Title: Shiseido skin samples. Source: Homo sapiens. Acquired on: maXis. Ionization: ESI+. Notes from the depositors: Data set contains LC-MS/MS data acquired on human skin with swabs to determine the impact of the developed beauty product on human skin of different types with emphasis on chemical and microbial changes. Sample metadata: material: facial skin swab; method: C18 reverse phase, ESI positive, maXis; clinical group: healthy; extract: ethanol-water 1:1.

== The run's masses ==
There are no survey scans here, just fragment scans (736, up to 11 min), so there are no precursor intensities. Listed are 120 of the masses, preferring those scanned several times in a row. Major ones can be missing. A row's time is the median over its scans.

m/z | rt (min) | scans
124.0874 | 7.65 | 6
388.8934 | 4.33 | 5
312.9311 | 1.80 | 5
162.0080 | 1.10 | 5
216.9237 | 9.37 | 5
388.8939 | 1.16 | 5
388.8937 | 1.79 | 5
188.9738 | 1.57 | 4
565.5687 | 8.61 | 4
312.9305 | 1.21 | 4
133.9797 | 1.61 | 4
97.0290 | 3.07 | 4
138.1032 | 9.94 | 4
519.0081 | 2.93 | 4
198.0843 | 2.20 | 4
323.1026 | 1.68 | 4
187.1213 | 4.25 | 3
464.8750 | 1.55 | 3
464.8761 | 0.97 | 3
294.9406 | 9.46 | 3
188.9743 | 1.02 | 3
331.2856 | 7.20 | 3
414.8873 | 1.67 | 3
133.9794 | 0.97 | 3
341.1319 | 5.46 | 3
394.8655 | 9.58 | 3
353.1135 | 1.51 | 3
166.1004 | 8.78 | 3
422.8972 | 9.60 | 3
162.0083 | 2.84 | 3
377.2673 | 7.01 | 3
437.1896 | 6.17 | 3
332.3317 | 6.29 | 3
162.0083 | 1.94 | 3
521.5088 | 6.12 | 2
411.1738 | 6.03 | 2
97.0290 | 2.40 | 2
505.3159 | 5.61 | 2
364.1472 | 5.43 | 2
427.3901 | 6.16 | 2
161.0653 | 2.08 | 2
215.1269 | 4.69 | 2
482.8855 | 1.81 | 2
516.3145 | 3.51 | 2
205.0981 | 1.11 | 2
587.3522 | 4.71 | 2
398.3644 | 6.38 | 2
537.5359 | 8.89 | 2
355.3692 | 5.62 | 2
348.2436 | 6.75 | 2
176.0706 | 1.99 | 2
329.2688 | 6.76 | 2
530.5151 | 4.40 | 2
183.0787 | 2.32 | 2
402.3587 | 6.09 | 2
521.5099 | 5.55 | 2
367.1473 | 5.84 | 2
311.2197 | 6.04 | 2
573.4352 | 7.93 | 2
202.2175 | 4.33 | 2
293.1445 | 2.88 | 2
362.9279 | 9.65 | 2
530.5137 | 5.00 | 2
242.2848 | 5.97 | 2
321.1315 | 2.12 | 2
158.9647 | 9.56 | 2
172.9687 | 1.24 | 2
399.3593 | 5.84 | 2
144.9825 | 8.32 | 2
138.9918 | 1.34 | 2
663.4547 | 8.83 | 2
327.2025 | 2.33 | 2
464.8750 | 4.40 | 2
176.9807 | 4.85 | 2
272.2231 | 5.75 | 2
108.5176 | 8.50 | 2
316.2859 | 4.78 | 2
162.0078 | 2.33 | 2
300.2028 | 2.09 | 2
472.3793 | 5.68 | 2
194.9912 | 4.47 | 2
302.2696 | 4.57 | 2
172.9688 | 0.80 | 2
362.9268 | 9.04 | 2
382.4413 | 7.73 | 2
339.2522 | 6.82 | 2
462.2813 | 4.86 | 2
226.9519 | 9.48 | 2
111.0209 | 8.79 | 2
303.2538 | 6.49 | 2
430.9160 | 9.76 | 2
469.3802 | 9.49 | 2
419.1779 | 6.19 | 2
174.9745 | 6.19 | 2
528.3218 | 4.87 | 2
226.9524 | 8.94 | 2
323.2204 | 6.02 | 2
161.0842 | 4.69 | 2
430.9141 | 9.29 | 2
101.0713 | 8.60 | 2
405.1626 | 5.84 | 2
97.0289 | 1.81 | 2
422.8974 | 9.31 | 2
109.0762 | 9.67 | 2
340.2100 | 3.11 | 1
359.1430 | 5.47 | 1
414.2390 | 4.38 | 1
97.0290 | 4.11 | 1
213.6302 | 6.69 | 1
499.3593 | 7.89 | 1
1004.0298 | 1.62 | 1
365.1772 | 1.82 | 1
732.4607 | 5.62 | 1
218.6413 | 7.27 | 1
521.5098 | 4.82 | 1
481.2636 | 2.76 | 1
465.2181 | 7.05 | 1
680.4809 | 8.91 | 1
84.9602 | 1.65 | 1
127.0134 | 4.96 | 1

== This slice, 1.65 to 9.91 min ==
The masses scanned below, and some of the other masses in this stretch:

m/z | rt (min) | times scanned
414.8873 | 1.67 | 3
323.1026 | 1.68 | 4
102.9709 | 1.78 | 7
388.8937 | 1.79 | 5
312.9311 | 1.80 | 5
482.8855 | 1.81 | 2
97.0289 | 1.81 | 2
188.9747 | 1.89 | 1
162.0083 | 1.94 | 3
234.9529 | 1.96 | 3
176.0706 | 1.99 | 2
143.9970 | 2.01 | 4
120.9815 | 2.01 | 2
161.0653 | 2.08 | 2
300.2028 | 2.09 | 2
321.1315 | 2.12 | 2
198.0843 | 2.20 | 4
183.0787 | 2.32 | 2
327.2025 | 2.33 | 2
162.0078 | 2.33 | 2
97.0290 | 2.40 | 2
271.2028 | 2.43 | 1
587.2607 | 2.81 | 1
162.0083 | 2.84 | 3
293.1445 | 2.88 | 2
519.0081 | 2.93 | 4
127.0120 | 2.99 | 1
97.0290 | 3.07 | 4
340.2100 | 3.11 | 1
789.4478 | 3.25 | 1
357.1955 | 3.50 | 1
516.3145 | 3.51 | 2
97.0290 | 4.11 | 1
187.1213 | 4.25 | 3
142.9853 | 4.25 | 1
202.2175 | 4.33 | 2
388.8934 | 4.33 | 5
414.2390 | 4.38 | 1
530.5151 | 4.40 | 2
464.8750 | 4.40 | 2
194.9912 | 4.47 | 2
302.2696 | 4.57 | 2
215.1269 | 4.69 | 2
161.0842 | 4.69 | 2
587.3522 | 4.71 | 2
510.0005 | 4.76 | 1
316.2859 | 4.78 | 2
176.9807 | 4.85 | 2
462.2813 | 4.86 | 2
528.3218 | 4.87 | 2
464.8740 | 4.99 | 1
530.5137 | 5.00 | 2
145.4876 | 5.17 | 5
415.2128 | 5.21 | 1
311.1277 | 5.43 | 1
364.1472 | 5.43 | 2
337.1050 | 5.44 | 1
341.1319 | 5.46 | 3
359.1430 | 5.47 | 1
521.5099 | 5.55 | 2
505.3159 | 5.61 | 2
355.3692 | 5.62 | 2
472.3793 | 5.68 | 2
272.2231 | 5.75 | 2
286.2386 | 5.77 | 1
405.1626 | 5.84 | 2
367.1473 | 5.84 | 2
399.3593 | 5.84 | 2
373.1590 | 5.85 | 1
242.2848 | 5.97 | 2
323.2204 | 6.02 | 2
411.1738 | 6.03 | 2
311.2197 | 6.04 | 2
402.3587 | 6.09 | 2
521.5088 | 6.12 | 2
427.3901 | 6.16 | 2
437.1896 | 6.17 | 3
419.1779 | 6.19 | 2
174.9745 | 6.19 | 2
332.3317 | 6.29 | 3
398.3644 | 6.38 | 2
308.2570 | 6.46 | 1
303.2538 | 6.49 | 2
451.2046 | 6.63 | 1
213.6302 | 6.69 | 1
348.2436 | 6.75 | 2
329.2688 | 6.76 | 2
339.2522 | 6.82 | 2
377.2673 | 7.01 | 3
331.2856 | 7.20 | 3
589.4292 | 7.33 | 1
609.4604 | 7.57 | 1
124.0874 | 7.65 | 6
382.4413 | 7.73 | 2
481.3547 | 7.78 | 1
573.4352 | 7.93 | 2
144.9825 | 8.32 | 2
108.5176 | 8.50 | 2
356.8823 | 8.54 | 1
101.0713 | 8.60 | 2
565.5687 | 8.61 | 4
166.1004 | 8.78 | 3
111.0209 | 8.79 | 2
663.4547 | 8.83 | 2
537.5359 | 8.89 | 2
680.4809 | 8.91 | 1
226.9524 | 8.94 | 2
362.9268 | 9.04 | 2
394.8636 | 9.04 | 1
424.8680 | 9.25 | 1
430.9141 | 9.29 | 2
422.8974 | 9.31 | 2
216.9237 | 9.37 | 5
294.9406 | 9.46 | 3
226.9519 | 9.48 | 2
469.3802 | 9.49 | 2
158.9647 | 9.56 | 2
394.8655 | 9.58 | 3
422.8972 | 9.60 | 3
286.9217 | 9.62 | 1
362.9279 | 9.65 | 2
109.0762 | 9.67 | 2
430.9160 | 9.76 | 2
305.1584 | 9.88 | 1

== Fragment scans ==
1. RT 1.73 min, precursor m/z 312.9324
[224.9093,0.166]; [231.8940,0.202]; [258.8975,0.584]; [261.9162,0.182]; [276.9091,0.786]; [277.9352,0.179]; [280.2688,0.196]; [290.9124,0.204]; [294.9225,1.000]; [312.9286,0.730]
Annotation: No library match. Formula: undetermined. Mass differences fit H2O to 294.9225, 2 H2O to 276.9091.

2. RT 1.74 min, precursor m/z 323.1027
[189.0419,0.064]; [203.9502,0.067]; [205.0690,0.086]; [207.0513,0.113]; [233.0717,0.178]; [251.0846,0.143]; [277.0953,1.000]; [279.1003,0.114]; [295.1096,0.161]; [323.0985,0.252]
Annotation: Best ion formula, uncertain: C18H15N2O4+. This scan alone may not settle the call. Estimated probability 0.66.
Candidates for C18H14N2O4 [M+H]+, with the chance of each:
- CC(C(=O)O)N1C(=O)c2ccccc2N2C(=O)c3ccccc3C21 (in silico) (0.12)
- not listed (0.88)

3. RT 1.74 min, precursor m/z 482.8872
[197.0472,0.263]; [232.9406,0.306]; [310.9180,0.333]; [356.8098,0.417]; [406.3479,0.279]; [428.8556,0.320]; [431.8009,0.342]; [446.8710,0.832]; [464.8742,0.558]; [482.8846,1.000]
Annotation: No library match. Formula: undetermined. Mass differences fit H2O to 464.8742, 3 H2O to 428.8556.

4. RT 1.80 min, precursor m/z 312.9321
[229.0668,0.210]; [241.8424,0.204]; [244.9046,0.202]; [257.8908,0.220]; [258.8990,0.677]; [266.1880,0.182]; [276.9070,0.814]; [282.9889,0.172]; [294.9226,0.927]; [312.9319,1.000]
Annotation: Reads as inorganic or metal-containing ion. This scan alone may not settle the call. Estimated probability 0.67.

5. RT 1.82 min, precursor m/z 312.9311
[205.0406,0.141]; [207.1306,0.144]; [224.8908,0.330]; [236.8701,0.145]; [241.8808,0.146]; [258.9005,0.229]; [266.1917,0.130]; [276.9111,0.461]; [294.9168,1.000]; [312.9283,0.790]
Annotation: Reads as inorganic or metal-containing ion. This scan alone may not settle the call. Estimated probability 0.74.

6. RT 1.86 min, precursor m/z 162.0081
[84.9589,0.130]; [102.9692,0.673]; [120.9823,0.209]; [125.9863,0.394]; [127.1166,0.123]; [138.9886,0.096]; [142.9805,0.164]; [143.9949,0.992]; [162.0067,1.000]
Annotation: Reads as inorganic or metal-containing ion. Estimated probability 0.80.

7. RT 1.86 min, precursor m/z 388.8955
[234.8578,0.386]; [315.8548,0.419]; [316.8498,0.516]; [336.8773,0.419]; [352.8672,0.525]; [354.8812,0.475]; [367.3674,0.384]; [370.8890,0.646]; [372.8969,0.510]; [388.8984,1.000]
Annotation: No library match. Formula: undetermined.

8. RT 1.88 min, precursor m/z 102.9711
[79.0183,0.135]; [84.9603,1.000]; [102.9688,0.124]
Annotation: Reads as inorganic or metal-containing ion. This scan alone may not settle the call. Estimated probability 0.78.

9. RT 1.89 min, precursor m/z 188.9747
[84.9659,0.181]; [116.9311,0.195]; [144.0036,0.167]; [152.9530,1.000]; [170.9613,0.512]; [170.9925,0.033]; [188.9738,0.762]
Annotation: Reads as inorganic or metal-containing ion. Estimated probability 0.80.

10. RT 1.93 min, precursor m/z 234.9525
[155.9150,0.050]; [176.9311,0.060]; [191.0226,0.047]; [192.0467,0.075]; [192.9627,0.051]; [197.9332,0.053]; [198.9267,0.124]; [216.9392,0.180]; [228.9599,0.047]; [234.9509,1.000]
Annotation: Reads as inorganic or metal-containing ion. This scan alone may not settle the call. Estimated probability 0.78.

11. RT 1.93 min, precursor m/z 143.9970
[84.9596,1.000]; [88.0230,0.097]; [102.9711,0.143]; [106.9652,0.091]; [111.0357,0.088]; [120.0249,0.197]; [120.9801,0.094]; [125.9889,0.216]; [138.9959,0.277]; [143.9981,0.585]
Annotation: Reads as inorganic or metal-containing ion. Estimated probability 0.80.

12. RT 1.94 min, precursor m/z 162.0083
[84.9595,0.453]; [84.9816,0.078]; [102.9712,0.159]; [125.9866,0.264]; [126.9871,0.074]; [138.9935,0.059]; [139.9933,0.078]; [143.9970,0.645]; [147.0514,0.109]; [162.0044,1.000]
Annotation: Reads as inorganic or metal-containing ion. Estimated probability 0.80.

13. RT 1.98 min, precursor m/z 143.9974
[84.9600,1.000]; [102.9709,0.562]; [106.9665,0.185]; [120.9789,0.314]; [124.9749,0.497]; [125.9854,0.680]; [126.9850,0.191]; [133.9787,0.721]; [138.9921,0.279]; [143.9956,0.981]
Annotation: Reads as inorganic or metal-containing ion. Estimated probability 0.80.

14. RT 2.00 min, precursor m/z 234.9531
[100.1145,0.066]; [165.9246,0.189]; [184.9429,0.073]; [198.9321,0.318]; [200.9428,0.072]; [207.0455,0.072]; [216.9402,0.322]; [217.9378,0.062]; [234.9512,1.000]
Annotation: Reads as inorganic or metal-containing ion. This scan alone may not settle the call. Estimated probability 0.76.

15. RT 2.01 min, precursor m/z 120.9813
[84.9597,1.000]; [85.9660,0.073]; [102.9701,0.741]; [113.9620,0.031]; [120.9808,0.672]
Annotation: Reads as inorganic or metal-containing ion. This scan alone may not settle the call. Estimated probability 0.75.

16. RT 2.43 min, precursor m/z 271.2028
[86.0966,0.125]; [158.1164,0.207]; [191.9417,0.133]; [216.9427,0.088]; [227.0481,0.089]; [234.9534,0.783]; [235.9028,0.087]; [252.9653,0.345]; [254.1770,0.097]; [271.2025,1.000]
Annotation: The ion is C14H27N2O3+. This scan alone may not settle the call.

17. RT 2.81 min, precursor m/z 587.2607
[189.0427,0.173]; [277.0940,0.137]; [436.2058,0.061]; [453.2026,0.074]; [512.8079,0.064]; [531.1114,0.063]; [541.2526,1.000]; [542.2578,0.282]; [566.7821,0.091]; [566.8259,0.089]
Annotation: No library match. Ranked ion formulas (unconfirmed): C30H39N2O10+ 0.28; C37H35N2O5+ 0.10. Mass differences fit CH2O2 to 541.2526.

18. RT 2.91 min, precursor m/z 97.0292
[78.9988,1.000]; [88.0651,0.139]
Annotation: Best ion formula, uncertain: C5H5O2+. This scan alone may not settle the call.

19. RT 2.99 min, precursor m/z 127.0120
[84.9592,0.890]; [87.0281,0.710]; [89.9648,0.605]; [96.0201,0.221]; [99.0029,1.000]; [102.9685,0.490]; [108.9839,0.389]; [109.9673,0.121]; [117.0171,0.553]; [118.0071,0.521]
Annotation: Reads as inorganic or metal-containing ion. This scan alone may not settle the call. Estimated probability 0.73.

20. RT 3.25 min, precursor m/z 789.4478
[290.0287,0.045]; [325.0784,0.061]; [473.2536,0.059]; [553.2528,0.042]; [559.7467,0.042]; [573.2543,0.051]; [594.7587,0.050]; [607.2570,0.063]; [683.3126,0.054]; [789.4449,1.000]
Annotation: Best ion formula, uncertain: C34H70NaO18+. This ion alone may not settle the call.

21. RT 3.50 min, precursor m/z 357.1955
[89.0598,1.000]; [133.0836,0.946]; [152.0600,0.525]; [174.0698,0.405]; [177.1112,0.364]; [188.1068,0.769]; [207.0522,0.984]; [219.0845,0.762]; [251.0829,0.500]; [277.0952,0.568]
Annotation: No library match. Formula: undetermined.

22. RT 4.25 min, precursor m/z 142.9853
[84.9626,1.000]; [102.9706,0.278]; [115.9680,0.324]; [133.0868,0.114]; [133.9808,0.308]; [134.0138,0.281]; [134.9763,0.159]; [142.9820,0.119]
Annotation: Reads as inorganic or metal-containing ion. Estimated probability 0.80.

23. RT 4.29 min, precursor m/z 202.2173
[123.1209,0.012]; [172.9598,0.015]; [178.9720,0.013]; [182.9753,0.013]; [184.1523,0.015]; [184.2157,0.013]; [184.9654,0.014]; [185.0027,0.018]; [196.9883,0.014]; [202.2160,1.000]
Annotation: Best ion formula, uncertain: C12H28NO+. This scan alone may not settle the call.

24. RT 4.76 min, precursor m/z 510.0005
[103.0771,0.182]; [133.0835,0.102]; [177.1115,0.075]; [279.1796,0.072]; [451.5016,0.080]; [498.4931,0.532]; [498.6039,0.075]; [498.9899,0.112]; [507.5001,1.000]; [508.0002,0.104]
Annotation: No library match. Formula: undetermined.

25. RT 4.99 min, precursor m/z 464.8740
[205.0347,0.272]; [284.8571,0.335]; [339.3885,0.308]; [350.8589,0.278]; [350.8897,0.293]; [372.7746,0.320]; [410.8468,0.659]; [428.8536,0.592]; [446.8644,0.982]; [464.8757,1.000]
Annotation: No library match. Formula: undetermined. Mass differences fit H2O to 446.8644, 2 H2O to 428.8536.

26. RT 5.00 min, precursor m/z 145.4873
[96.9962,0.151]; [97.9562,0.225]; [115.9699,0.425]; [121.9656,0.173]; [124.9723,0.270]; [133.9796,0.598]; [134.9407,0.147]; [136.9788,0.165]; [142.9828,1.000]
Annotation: Reads as inorganic or metal-containing ion. Estimated probability 0.80.

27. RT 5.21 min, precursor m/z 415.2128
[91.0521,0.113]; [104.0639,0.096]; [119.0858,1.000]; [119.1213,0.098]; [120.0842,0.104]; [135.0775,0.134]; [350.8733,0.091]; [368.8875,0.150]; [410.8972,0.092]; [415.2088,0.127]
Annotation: Best ion formula, uncertain: C24H31O6+. Estimated probability 0.71.

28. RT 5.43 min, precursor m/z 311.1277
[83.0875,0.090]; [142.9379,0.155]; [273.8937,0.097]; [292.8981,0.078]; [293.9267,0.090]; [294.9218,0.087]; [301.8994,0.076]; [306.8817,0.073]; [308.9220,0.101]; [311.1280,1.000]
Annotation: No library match. Formula: undetermined.

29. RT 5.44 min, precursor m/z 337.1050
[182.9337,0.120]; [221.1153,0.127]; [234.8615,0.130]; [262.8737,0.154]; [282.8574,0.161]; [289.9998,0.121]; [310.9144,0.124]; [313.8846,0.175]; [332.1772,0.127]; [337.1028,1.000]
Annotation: Best ion formula, uncertain: C18H18NaO5+. This ion alone may not settle the call. Much of the strong signal is not assigned to this ion.

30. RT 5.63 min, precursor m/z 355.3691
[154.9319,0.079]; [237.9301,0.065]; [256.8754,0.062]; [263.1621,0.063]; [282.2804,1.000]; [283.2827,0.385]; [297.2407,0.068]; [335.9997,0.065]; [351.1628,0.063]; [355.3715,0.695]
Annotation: Best ion formula, uncertain: C22H47N2O+. Estimated probability 0.90.

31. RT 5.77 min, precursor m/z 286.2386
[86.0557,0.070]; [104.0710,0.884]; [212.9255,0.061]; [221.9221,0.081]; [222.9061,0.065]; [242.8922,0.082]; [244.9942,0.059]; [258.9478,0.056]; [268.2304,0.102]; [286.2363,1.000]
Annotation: Assigned product ions: 268.2304 C16H30NO2+, 104.0710 C4H10NO2+. C16H32NO3+; most likely C16H31NO3 as [M+H]+. No structure assigned. Estimated probability 0.76.
Candidates for C16H31NO3 [M+H]+, with the chance of each:
- 3-[dodecanoyl(methyl)amino]propanoic acid, CCCCCCCCCCCC(=O)N(C)CCC(=O)O (0.16)
- 3-(dodecanoylamino)-2-methylpropanoic acid, CCCCCCCCCCCC(=O)NCC(C)C(=O)O (0.10)
- not listed (0.74)

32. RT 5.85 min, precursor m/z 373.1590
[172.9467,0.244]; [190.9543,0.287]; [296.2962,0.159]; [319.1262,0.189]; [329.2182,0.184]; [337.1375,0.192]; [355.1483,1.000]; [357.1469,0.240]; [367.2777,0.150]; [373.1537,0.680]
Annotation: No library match. Ranked ion formulas (unconfirmed): C14H26N2NaO8+ 0.31. Mass differences fit H2O to 355.1483, 2 H2O to 337.1375, 3 H2O to 319.1262.

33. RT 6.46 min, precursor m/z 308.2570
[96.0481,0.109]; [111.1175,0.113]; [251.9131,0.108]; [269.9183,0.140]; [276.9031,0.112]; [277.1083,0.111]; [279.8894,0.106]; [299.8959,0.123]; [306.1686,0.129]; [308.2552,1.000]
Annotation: Best ion formula, uncertain: C17H35NNaO2+. This ion alone may not settle the call.

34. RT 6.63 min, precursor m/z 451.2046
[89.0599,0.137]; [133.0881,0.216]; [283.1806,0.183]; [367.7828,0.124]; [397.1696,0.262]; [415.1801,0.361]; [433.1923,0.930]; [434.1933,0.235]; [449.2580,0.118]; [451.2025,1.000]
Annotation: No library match. Formula: undetermined. Mass differences fit H2O to 433.1923, 2 H2O to 415.1801, 3 H2O to 397.1696.

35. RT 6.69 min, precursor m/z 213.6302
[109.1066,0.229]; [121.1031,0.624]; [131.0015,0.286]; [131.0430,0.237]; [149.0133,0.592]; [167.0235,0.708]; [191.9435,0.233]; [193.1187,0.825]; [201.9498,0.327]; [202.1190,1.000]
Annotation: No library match. Formula: undetermined.

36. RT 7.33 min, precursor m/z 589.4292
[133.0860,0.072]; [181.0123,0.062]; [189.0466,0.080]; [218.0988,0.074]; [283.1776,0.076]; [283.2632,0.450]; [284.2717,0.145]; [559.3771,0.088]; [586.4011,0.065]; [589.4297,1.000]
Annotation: C30H62NaO9+; most likely C30H62O9 as [M+Na]+. No structure assigned. This ion alone may not settle the call. Estimated probability 0.85.

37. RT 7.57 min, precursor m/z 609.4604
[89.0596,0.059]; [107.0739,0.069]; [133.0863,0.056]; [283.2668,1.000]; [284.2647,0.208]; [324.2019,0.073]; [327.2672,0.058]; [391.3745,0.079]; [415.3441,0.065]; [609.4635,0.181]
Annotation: Best ion formula, uncertain: C32H65O10+. This scan alone may not settle the call. Much of the strong signal is not assigned to this ion.

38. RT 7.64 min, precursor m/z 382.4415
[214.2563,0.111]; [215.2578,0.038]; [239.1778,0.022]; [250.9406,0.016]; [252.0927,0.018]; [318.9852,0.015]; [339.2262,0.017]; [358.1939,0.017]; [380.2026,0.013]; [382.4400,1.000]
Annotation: Best ion formula, uncertain: C26H56N+.

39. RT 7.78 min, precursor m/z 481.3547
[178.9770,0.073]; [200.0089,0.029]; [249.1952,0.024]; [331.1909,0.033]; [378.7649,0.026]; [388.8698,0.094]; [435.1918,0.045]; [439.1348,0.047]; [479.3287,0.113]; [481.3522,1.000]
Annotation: Best ion formula, uncertain: C26H50NaO6+. This ion alone may not settle the call.

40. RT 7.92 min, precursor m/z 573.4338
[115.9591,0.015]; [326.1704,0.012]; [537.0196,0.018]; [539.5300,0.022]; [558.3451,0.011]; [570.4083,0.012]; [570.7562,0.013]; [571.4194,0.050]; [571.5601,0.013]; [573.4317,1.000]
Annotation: The ion is C30H62NaO8+. This ion alone may not settle the call.

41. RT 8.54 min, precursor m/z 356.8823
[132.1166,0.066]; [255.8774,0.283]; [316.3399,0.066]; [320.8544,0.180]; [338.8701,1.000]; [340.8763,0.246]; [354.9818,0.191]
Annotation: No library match. Ranked ion formulas (unconfirmed): C12H4BrCl2N2O2+ 0.16. Mass differences fit H2O to 338.8701.

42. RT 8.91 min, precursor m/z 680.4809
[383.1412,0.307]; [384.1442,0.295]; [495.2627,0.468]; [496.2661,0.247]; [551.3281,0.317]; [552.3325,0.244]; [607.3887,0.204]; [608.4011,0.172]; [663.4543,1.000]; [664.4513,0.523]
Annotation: Assigned ions: 664.4513 C41H63NO4P+, 663.4543 C42H64O4P+, 551.3281 C34H48O4P+, 495.2627 C30H40O4P+. Best ion formula, uncertain: C42H67NO4P+. Estimated probability 0.59. Class: Organic phosphoric acids and derivatives.

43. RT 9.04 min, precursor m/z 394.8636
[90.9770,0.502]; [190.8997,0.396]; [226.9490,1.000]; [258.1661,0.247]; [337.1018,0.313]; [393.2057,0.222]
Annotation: Reads as inorganic or metal-containing ion. This scan alone may not settle the call. Estimated probability 0.76.

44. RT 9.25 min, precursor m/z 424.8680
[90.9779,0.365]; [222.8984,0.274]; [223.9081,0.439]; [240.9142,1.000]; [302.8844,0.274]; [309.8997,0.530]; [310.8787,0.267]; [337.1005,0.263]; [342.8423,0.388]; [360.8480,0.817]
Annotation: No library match. Ranked ion formulas (unconfirmed): C7H9BrCl2NaO10+ 0.75. Top candidate: [M+Na]+ of C7H9BrCl2O10.

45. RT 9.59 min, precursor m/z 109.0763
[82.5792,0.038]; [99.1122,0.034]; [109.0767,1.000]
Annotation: Best ion formula, uncertain: C6H9N2+. May be an in-source fragment.

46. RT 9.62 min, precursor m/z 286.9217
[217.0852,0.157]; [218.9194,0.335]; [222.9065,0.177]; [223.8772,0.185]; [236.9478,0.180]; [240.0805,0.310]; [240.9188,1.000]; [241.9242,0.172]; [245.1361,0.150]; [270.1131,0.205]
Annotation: Reads as inorganic or metal-containing ion. This scan alone may not settle the call. Estimated probability 0.59.

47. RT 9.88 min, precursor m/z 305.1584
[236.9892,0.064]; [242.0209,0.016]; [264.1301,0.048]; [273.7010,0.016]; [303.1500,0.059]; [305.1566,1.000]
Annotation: Best ion formula, uncertain: C12H26NaO7+. This ion alone may not settle the call.

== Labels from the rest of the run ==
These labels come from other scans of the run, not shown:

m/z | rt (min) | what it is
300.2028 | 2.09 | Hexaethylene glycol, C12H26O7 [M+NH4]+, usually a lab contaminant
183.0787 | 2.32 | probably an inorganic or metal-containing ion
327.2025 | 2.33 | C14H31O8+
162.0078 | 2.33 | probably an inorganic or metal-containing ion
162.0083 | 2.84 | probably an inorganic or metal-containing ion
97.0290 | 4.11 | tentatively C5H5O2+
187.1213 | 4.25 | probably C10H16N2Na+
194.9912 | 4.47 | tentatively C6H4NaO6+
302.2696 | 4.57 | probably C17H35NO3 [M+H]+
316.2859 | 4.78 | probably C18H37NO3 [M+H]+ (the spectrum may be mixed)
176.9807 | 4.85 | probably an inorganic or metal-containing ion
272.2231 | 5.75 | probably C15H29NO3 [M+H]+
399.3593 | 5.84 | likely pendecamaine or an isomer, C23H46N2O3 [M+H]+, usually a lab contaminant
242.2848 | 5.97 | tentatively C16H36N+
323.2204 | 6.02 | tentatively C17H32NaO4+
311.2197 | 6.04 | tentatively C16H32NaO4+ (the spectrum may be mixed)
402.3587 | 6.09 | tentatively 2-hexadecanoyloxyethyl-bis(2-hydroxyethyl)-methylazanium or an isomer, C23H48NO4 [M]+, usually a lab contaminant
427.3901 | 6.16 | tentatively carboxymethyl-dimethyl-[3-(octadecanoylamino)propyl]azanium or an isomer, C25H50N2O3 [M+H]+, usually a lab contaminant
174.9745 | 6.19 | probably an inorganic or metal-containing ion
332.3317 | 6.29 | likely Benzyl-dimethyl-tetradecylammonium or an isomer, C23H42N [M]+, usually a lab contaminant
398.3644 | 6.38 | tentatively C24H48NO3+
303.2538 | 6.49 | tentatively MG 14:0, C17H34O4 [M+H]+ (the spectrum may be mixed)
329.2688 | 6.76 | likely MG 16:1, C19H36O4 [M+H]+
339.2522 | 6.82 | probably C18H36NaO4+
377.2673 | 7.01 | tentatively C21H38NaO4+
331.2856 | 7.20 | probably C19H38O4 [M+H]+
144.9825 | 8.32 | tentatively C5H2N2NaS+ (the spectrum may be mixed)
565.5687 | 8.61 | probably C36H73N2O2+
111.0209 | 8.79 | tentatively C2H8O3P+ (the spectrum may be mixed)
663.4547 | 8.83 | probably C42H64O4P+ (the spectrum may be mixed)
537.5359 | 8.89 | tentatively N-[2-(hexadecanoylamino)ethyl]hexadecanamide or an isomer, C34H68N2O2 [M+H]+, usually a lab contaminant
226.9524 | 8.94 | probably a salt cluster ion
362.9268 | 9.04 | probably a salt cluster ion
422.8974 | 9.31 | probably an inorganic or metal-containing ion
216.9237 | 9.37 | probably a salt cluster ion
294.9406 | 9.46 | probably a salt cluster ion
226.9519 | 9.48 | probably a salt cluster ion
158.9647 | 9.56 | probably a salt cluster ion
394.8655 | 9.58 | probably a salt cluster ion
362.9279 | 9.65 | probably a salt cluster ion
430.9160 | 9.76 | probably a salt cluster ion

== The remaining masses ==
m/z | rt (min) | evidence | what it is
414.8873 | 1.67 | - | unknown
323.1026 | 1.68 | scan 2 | tentatively C18H15N2O4+
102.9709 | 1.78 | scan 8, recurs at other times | probably an inorganic or metal-containing ion (perhaps background, or a peak's tail)
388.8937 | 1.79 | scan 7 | unknown
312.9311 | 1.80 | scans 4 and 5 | probably an inorganic or metal-containing ion
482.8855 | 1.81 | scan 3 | unknown
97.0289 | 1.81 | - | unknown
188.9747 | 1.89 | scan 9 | probably an inorganic or metal-containing ion
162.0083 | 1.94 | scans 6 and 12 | probably an inorganic or metal-containing ion
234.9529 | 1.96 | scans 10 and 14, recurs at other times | probably an inorganic or metal-containing ion (perhaps background, or a peak's tail)
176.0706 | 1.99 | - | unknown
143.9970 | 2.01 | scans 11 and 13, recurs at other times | probably an inorganic or metal-containing ion (perhaps background, or a peak's tail)
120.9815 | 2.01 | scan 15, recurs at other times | probably an inorganic or metal-containing ion (perhaps background, or a peak's tail)
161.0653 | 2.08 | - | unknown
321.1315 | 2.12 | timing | probably [M+K]+ of the molecule that gives 300.2028 (Hexaethylene glycol), usually a lab contaminant
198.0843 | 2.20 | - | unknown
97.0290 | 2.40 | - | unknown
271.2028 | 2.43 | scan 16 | probably C14H27N2O3+
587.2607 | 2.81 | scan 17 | unknown
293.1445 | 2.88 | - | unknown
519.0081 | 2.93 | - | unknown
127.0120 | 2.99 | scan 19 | probably an inorganic or metal-containing ion
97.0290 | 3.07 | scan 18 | tentatively C5H5O2+
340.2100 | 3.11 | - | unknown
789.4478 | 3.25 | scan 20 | tentatively C34H70NaO18+
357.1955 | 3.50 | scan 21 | unknown
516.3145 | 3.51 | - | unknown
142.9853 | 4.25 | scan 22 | probably an inorganic or metal-containing ion
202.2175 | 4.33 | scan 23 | tentatively C12H28NO+
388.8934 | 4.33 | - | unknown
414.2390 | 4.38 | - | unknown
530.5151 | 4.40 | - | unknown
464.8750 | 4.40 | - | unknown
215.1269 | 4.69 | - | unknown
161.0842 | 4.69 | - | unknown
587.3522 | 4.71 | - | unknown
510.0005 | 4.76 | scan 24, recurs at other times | unknown (perhaps background, or a peak's tail)
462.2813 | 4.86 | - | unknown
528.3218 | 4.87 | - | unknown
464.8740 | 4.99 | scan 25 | unknown
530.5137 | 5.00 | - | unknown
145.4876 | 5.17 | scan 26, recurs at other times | probably an inorganic or metal-containing ion (perhaps background, or a peak's tail)
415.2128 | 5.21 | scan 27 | tentatively C24H31O6+
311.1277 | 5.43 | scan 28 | unknown
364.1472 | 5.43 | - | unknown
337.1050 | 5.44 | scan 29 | tentatively C18H18NaO5+ (the spectrum may be mixed)
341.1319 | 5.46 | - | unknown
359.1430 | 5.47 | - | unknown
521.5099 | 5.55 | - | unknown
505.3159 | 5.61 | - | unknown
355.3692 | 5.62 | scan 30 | tentatively C22H47N2O+
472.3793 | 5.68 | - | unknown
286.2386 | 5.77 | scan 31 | probably C16H31NO3 [M+H]+
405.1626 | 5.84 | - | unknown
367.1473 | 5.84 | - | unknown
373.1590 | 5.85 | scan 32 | unknown
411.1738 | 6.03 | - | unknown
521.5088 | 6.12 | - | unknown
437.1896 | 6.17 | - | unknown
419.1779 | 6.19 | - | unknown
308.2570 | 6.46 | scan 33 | tentatively C17H35NNaO2+
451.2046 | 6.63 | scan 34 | unknown
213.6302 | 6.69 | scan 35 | unknown
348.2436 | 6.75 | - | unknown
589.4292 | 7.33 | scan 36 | probably C30H62O9 [M+Na]+
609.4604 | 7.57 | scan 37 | tentatively C32H65O10+ (the spectrum may be mixed)
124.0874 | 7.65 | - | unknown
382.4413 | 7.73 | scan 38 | tentatively C26H56N+
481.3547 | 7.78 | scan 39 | tentatively C26H50NaO6+
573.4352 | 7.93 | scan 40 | probably C30H62NaO8+
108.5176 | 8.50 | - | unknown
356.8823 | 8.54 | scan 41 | unknown
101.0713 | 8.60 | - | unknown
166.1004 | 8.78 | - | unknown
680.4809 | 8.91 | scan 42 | tentatively C42H67NO4P+
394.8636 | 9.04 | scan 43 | probably an inorganic or metal-containing ion
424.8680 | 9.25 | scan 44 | unknown
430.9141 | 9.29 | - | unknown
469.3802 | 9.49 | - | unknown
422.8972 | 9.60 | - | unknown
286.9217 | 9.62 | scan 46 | probably an inorganic or metal-containing ion
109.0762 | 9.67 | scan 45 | tentatively C6H9N2+
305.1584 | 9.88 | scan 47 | tentatively C12H26NaO7+

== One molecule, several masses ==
- At 2.09 min, 2 masses probably come from one molecule, Hexaethylene glycol (C12H26O7), usually a lab contaminant: 300.2028 [M+NH4]+ and 321.1315 [M+K]+.